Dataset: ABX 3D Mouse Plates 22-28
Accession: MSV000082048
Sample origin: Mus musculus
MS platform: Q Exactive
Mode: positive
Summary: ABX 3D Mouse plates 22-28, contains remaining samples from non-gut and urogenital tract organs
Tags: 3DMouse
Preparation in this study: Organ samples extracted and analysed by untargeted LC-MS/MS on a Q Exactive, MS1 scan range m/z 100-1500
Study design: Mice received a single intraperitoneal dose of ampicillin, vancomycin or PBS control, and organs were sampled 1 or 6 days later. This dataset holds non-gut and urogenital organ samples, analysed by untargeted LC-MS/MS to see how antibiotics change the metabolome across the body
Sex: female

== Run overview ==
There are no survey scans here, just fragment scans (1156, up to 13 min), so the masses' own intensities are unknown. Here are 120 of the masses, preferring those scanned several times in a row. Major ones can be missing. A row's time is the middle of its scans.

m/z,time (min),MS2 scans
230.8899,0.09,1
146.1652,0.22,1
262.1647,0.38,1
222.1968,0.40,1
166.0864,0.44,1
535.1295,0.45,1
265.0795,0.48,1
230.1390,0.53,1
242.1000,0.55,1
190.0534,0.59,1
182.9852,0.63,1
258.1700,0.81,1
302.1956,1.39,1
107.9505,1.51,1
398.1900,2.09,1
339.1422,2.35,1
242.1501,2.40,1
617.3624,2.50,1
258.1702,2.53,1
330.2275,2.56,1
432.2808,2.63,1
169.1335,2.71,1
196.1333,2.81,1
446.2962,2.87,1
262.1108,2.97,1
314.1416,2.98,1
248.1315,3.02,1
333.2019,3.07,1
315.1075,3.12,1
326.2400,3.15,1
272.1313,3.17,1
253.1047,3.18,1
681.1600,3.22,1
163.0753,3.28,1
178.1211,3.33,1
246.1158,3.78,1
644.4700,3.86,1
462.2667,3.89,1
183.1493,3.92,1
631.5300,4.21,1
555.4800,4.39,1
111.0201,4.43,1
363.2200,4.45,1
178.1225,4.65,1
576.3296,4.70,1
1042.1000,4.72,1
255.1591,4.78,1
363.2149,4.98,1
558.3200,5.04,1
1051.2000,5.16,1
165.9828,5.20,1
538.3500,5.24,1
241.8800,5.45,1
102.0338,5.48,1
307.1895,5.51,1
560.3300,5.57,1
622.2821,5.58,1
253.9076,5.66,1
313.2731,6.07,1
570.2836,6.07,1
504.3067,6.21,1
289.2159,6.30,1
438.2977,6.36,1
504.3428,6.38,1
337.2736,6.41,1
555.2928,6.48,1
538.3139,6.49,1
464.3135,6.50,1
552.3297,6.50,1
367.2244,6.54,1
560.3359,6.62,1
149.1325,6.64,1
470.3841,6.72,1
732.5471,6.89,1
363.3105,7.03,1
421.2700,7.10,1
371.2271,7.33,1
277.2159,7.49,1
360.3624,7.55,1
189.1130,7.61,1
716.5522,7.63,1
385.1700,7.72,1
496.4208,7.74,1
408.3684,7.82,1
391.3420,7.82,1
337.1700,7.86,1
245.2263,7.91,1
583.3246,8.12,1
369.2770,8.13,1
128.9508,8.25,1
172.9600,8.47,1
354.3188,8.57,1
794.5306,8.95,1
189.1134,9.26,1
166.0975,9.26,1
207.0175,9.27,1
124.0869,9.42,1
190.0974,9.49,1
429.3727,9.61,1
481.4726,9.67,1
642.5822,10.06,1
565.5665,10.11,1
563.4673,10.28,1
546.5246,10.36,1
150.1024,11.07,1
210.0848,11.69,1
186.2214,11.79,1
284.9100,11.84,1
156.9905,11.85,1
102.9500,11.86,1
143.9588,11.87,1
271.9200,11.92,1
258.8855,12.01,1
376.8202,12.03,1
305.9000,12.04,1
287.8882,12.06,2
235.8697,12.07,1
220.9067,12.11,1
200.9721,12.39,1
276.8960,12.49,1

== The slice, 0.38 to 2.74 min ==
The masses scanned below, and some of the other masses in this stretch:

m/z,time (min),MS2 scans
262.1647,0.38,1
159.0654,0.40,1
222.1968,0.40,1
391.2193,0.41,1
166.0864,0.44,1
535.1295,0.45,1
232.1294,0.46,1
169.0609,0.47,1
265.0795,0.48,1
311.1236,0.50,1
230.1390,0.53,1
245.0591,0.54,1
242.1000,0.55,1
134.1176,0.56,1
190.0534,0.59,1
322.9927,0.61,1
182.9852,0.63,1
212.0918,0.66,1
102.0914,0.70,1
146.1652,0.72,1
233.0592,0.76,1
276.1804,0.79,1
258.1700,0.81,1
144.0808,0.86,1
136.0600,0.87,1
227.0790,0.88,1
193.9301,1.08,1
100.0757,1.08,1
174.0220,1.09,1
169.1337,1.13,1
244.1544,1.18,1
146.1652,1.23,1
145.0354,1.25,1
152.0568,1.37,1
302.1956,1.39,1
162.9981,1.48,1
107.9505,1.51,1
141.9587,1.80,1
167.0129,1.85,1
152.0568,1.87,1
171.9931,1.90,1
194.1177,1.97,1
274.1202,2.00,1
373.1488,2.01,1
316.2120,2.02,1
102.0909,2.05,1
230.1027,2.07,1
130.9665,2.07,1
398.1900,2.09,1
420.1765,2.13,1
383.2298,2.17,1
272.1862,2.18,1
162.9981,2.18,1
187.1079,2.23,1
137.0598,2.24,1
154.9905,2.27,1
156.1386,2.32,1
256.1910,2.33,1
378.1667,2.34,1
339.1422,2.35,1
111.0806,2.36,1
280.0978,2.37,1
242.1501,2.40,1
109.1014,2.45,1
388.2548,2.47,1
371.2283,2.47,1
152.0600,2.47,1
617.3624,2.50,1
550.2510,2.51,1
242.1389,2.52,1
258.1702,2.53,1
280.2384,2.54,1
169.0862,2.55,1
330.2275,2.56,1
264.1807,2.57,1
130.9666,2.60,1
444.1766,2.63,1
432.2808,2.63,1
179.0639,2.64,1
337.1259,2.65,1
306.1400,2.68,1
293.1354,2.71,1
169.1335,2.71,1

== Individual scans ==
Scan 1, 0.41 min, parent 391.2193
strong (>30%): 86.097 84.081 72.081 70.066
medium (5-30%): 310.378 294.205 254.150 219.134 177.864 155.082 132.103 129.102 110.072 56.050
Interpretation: By mass alone: 155.082 C7H11N2O2+, 129.102 C6H13N2O+, 110.072 C5H8N3+, 86.097 C5H12N+, 84.081 C5H10N+, 72.081 C4H10N+, 70.066 C4H8N+, 56.050 C3H6N+. Often a marker: 86.097 (leucine or isoleucine immonium), 84.081 (lysine or pipecolate immonium), 70.066 (proline immonium); isomers are possible. No confident formula. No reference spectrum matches.

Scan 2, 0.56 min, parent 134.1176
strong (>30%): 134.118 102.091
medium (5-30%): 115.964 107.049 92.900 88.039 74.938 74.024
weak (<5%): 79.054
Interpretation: C6H16NO2+; most likely C6H16NO2 as [M]+. No structure assigned. (p = 0.78).
Peaks: 102.091 C5H12NO+; 134.118 precursor
Possible structures for C6H16NO2 [M]+ (probability): COC(O)C[N+](C)(C)C (in silico): 0.21; something else: 0.79

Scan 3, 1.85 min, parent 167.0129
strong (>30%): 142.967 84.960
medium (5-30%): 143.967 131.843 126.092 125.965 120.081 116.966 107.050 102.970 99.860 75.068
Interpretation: Reads as inorganic or metal-containing ion. This scan alone may not settle the call. (p = 0.78)

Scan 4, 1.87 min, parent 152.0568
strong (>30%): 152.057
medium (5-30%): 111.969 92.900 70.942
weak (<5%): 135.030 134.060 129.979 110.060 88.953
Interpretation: Reads as inorganic or metal-containing ion. (p = 0.80)

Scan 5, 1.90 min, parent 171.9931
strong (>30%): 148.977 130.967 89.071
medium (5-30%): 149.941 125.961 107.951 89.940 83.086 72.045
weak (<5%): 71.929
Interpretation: Reads as inorganic or metal-containing ion. (p = 0.80)

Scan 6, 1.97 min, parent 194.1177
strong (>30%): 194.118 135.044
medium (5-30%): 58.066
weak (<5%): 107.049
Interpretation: Tentatively (4-carboxyphenyl)methyl-trimethylazanium, C[N+](C)(C)Cc1ccc(C(=O)O)cc1 (C11H16NO2, [M]+). (p = 0.58).
Peaks: 58.066 C3H8N+; 107.049 C7H7O+; 135.044 C8H7O2+; 194.118 precursor
Possible structures for C11H16NO2 [M]+ (probability): (4-carboxyphenyl)methyl-trimethylazanium, C[N+](C)(C)Cc1ccc(C(=O)O)cc1: 0.58; (3-carboxyphenyl)methyl-trimethylazanium, C[N+](C)(C)Cc1cccc(C(=O)O)c1: 0.06; something else: 0.36

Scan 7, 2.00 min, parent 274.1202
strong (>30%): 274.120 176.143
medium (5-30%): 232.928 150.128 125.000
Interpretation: Mass differences fit H3PO4 to 176.143. Tentative formulas, best first: C12H21NO4P+ 0.52. The first would be C12H20NO4P as [M+H]+. If C12H21NO4P+: assigned ions: 176.143 C12H18N+, 150.128 C10H16N+, 125.000 C2H6O4P+. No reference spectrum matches.

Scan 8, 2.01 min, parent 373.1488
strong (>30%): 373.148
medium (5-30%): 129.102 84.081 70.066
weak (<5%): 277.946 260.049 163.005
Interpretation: By mass alone: 129.102 C6H13N2O+, 84.081 C5H10N+, 70.066 C4H8N+. Often a marker: 84.081 (lysine or pipecolate immonium), 70.066 (proline immonium); isomers are possible. No confident formula. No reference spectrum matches.

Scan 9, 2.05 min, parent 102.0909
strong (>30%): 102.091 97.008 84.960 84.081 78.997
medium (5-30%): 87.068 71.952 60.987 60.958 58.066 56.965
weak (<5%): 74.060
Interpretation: Ion formula C5H12NO+; adduct and structure open. Much of the strong signal is not assigned to this ion.

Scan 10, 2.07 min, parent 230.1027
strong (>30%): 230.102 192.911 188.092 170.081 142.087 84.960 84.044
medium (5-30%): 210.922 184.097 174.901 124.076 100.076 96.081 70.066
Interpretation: Mass differences fit C2H2O to 188.092, CH2O2 to 184.097, C2H4O2 to 170.081, C6H10O4 to 84.044. By mass alone: 170.081 C8H12NO3+, 142.087 C7H12NO2+, 124.076 C7H10NO+, 100.076 C5H10NO+, 96.081 C6H10N+, 84.044 C4H6NO+, 70.066 C4H8N+. Often a marker: 84.044 (glutamate or glutamine fragment); isomers are possible. No confident formula. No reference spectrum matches.

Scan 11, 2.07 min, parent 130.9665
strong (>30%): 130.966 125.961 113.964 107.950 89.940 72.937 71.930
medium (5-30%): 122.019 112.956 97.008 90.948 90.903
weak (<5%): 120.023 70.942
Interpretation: Reads as inorganic or metal-containing ion. (p = 0.80)

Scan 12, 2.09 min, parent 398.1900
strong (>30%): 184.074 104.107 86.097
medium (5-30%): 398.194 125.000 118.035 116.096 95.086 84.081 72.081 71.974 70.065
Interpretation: By mass alone: 104.107 C5H14NO+, 95.086 C7H11+, 86.097 C5H12N+, 84.081 C5H10N+, 72.081 C4H10N+, 70.065 C4H8N+. Often a marker: 104.107 (choline), 70.065 (proline immonium); isomers are possible. Tentative formulas, best first: C16H29N3NaO7+ 0.43. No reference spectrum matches.

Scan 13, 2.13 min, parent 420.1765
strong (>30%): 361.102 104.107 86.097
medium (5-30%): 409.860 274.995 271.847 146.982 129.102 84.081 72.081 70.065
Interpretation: Ion formula probably C16H32NNaO8P+. This ion alone may not settle the call. (p = 0.83).
Peaks: 70.065 C4H8N+; 72.081 C4H10N+; 84.081 C5H10N+; 86.097 C5H12N+; 104.107 C5H14NO+; 146.982 C2H5NaO4P+; 361.102 C13H23NaO8P+

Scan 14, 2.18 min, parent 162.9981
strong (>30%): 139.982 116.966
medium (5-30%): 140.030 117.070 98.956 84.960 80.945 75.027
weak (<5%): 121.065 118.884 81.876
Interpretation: Reads as inorganic or metal-containing ion. (p = 0.80)

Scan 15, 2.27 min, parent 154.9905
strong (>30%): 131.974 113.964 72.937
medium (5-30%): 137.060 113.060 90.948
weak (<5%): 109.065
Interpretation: Reads as inorganic or metal-containing ion. (p = 0.80)

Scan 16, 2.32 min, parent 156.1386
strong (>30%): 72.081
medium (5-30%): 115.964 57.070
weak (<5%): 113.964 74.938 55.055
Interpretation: C9H18NO+; most likely C9H17NO as [M+H]+. No structure assigned. (p = 0.84).
Peaks: 57.070 C4H9+; 72.081 C4H10N+

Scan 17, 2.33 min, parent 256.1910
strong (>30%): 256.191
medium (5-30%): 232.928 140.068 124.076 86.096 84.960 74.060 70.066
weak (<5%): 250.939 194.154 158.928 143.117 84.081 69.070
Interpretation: By mass alone: 124.076 C7H10NO+, 86.096 C5H12N+, 84.081 C5H10N+, 74.060 C3H8NO+, 70.066 C4H8N+, 69.070 C5H9+. Often a marker: 86.096 (leucine or isoleucine immonium), 70.066 (proline immonium); isomers are possible. No confident formula. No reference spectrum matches.

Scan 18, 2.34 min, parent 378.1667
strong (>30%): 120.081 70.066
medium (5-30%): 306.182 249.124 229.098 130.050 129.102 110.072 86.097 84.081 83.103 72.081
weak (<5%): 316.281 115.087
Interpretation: Mass differences fit C5H7NO3 to 249.124. By mass alone: 130.050 C5H8NO3+, 129.102 C6H13N2O+, 120.081 C8H10N+, 86.097 C5H12N+, 84.081 C5H10N+, 72.081 C4H10N+, 70.066 C4H8N+. Often a marker: 120.081 (phenylalanine immonium), 70.066 (proline immonium); isomers are possible. Tentative formulas, best first: C18H24N3O6+ 0.22. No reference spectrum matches.

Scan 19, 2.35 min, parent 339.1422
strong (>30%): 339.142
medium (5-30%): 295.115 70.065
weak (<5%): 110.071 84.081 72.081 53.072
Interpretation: By mass alone: 110.071 C5H8N3+, 84.081 C5H10N+, 72.081 C4H10N+, 70.065 C4H8N+. Often a marker: 110.071 (histidine immonium), 84.081 (lysine or pipecolate immonium), 70.065 (proline immonium); isomers are possible. No confident formula. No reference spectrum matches.

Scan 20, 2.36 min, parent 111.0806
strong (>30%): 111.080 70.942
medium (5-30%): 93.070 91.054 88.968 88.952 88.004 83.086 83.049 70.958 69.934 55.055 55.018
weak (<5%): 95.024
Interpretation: Ion formula probably C7H11O+.

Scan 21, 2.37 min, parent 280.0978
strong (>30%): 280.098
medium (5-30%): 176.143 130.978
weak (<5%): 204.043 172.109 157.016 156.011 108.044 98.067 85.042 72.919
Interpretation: Tentatively CN(CCCc1ccccc1)CCS(=O)(=O)O (C12H19NO3S, [M+Na]+). (p = 0.55).
Peaks: 108.044 C6H6NO+; 130.978 C2H4NaO3S+; 156.011 C6H6NO2S+; 172.109 C10H15NNa+; 176.143 C12H18N+; 280.098 precursor
Possible structures for C12H19NO3S [M+Na]+ (probability): CN(CCCc1ccccc1)CCS(=O)(=O)O: 0.55; something else: 0.45

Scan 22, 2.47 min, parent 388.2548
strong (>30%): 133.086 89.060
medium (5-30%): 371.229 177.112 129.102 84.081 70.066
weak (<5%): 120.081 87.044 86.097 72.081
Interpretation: Likely Octaethylene glycol, OCCOCCOCCOCCOCCOCCOCCOCCO (C16H34O9, [M+NH4]+). (p = 0.90). Likely class: Organooxygen compounds.
Peaks: 89.060 C4H9O2+; 133.086 C6H13O3+; 177.112 C8H17O4+; 371.229 C16H35O9+
Possible structures for C16H34O9 [M+NH4]+ (probability): Octaethylene glycol, OCCOCCOCCOCCOCCOCCOCCOCCO: 0.90; something else: 0.10

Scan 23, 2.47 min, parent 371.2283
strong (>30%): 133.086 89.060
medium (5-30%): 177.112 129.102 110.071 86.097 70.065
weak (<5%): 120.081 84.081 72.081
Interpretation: Comes out with scan 22, and the two masses fit one molecule, C16H34O9, as [M+NH4]+ there and [M+H]+ here. Without that clue: Tentative formulas, best first: C17H31N4O5+ 0.67. The first would be C17H30N4O5 as [M+H]+. If C17H31N4O5+: assigned product ions: 129.102 C6H13N2O+, 120.081 C8H10N+, 110.071 C5H8N3+, 86.097 C5H12N+, 84.081 C5H10N+, 72.081 C4H10N+, 70.065 C4H8N+. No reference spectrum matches.

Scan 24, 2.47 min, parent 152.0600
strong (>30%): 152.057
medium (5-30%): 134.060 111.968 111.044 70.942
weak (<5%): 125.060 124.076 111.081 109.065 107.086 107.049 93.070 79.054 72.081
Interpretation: By mass alone: 111.044 C6H7O2+, 79.054 C6H7+, 72.081 C4H10N+. No confident formula. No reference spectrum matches.

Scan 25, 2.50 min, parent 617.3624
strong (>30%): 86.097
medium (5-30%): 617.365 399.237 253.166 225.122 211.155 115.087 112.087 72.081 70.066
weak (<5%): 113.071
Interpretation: C26H49N8O9+; most likely C26H48N8O9 as [M+H]+. No structure assigned. (p = 0.77). Likely class: Carboxylic acids and derivatives.
Peaks: 70.066 C4H8N+; 72.081 C4H10N+; 86.097 C5H12N+; 112.087 C5H10N3+; 115.087 C5H11N2O+; 211.155 C10H19N4O+; 225.122 C9H15N5O2+•; 253.166 C12H21N4O2+; 617.365 precursor

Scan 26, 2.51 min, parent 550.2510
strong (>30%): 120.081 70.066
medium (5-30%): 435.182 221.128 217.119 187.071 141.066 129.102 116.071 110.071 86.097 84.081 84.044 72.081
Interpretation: C25H36N5O9+; most likely C25H35N5O9 as [M+H]+. No structure assigned. This scan alone may not settle the call. (p = 0.89).
Peaks: 70.066 C4H8N+; 72.081 C4H10N+; 84.044 C4H6NO+; 84.081 C5H10N+; 86.097 C5H12N+; 110.071 C5H8N3+; 116.071 C5H10NO2+; 120.081 C8H10N+; 129.102 C6H13N2O+; 141.066 C6H9N2O2+; 187.071 C7H11N2O4+; 217.119 C9H17N2O4+; 221.128 C12H17N2O2+

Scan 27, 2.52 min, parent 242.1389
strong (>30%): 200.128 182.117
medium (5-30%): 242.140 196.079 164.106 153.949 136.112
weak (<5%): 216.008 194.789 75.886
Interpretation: C12H20NO4+; most likely C12H19NO4 as [M+H]+. No structure assigned. (p = 0.89).
Peaks: 136.112 C9H14N+; 164.106 C10H14NO+; 182.117 C10H16NO2+; 200.128 C10H18NO3+; 242.140 precursor
Possible structures for C12H19NO4 [M+H]+ (probability): CC(=O)OCC1OC2OC(C)=NC2C(C)C1C: 0.05; CC(=O)N1CCCC2CCC(C(=O)O)C(O)C21: 0.04; 2-(1-acetylpiperidin-4-yl)oxolane-3-carboxylic acid, CC(=O)N1CCC(C2OCCC2C(=O)O)CC1: 0.03; something else: 0.88

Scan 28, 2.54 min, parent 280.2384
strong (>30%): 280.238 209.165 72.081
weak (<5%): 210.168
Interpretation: Ion formula probably C16H30N3O+. (p = 0.58).
Peaks: 72.081 C4H10N+; 209.165 C12H21N2O+; 280.238 precursor

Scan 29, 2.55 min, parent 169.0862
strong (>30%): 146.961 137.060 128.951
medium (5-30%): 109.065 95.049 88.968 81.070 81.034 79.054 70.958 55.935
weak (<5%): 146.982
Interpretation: Ion formula probably C9H13O3+. Much of the strong signal is not assigned to this ion.

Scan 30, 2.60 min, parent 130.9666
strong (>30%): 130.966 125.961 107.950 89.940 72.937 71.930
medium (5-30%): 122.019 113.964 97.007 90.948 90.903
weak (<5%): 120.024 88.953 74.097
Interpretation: Reads as inorganic or metal-containing ion. (p = 0.80)

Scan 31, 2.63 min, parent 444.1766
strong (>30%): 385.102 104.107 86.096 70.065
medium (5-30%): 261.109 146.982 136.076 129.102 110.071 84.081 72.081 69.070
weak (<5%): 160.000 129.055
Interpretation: Mass differences fit C3H9N to 385.102. By mass alone: 136.076 C8H10NO+, 129.102 C6H13N2O+, 110.071 C5H8N3+, 104.107 C5H14NO+, 86.096 C5H12N+, 84.081 C5H10N+, 72.081 C4H10N+, 70.065 C4H8N+, 69.070 C5H9+. Often a marker: 104.107 (choline), 86.096 (leucine or isoleucine immonium), 84.081 (lysine or pipecolate immonium); isomers are possible. No confident formula. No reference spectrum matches.

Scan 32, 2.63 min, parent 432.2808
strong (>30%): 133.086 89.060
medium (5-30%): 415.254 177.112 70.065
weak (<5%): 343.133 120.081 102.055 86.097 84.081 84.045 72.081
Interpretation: Likely Nonaethylene glycol, OCCOCCOCCOCCOCCOCCOCCOCCOCCO (C18H38O10, [M+NH4]+). (p = 0.85). Likely class: Organooxygen compounds.
Peaks: 89.060 C4H9O2+; 133.086 C6H13O3+; 177.112 C8H17O4+; 415.254 C18H39O10+
Possible structures for C18H38O10 [M+NH4]+ (probability): Nonaethylene glycol, OCCOCCOCCOCCOCCOCCOCCOCCOCCO: 0.85; something else: 0.15

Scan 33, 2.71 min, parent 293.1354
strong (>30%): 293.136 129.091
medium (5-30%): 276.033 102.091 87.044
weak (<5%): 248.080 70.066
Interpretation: By mass alone: 129.091 C7H13O2+, 102.091 C5H12NO+, 87.044 C4H7O2+, 70.066 C4H8N+. Tentative formulas, best first: C12H25N2O2S2+ 0.21. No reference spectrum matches.

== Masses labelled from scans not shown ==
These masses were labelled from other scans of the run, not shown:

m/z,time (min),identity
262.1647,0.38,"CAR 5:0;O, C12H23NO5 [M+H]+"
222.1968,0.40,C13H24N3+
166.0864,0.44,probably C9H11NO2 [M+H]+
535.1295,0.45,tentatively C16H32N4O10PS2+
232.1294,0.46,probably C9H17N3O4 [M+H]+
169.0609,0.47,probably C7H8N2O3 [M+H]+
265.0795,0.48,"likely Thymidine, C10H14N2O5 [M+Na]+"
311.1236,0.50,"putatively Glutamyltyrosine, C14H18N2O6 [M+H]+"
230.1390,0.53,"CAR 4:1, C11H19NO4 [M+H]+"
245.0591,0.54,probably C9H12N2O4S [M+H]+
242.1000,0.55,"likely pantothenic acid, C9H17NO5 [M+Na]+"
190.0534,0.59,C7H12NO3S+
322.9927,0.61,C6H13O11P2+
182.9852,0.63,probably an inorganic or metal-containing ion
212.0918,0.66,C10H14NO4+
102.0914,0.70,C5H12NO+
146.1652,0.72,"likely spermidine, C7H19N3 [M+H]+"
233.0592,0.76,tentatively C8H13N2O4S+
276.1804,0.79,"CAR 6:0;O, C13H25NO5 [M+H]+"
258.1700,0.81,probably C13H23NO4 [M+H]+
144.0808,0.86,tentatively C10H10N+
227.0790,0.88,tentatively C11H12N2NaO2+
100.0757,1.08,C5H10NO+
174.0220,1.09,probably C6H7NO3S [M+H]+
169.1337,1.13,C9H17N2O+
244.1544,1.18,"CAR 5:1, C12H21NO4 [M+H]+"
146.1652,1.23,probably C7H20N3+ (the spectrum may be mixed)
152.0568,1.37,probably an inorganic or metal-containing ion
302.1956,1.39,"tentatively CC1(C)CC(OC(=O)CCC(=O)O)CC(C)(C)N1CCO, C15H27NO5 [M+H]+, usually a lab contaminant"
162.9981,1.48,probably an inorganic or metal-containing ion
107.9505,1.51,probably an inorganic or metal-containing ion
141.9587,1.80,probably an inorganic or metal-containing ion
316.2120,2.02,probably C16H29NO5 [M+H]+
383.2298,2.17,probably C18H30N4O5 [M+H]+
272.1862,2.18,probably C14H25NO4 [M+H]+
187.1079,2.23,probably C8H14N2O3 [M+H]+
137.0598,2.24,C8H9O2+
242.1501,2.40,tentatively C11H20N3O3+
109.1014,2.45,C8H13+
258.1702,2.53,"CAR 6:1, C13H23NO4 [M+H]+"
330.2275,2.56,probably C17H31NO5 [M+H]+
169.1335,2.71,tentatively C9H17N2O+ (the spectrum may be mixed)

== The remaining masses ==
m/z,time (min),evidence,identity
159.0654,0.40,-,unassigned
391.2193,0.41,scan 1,unassigned
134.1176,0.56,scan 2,probably C6H16NO2 [M]+
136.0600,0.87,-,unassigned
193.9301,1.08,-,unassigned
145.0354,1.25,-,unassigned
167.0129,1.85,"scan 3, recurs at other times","probably an inorganic or metal-containing ion (perhaps background, or a peak's tail)"
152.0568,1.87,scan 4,probably an inorganic or metal-containing ion
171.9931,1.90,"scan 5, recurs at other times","probably an inorganic or metal-containing ion (perhaps background, or a peak's tail)"
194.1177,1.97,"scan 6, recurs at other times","tentatively (4-carboxyphenyl)methyl-trimethylazanium, C11H16NO2 [M]+, usually a lab contaminant (perhaps background, or a peak's tail)"
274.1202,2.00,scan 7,unassigned
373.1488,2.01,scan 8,unassigned
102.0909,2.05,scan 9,probably C5H12NO+ (the spectrum may be mixed)
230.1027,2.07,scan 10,unassigned
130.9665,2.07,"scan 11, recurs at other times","probably an inorganic or metal-containing ion (perhaps background, or a peak's tail)"
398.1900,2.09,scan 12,unassigned
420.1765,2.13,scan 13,tentatively C16H32NNaO8P+
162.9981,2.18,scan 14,probably an inorganic or metal-containing ion
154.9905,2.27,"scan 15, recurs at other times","probably an inorganic or metal-containing ion (perhaps background, or a peak's tail)"
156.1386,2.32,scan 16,probably C9H17NO [M+H]+
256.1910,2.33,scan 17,unassigned
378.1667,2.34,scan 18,unassigned
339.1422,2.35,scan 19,unassigned
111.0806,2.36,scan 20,tentatively C7H11O+
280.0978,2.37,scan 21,"tentatively CN(CCCc1ccccc1)CCS(=O)(=O)O, C12H19NO3S [M+Na]+"
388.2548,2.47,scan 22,"likely Octaethylene glycol, C16H34O9 [M+NH4]+, usually a lab contaminant"
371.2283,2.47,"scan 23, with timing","probably [M+H]+ of the molecule that gives 388.2548 (likely Octaethylene glycol), usually a lab contaminant"
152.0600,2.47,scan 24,unassigned
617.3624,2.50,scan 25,probably C26H48N8O9 [M+H]+
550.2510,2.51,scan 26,probably C25H35N5O9 [M+H]+
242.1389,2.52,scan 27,probably C12H19NO4 [M+H]+
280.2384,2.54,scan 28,tentatively C16H30N3O+
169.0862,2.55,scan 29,tentatively C9H13O3+ (the spectrum may be mixed)
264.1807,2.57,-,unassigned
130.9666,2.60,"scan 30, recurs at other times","probably an inorganic or metal-containing ion (perhaps background, or a peak's tail)"
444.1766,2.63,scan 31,unassigned
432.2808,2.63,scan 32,"likely Nonaethylene glycol, C18H38O10 [M+NH4]+, usually a lab contaminant"
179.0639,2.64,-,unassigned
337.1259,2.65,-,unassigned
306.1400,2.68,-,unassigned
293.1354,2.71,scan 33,unassigned

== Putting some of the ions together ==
- At 2.47 min, 2 masses probably come from one molecule, likely Octaethylene glycol (C16H34O9), usually a lab contaminant: 388.2548 [M+NH4]+ and 371.2283 [M+H]+.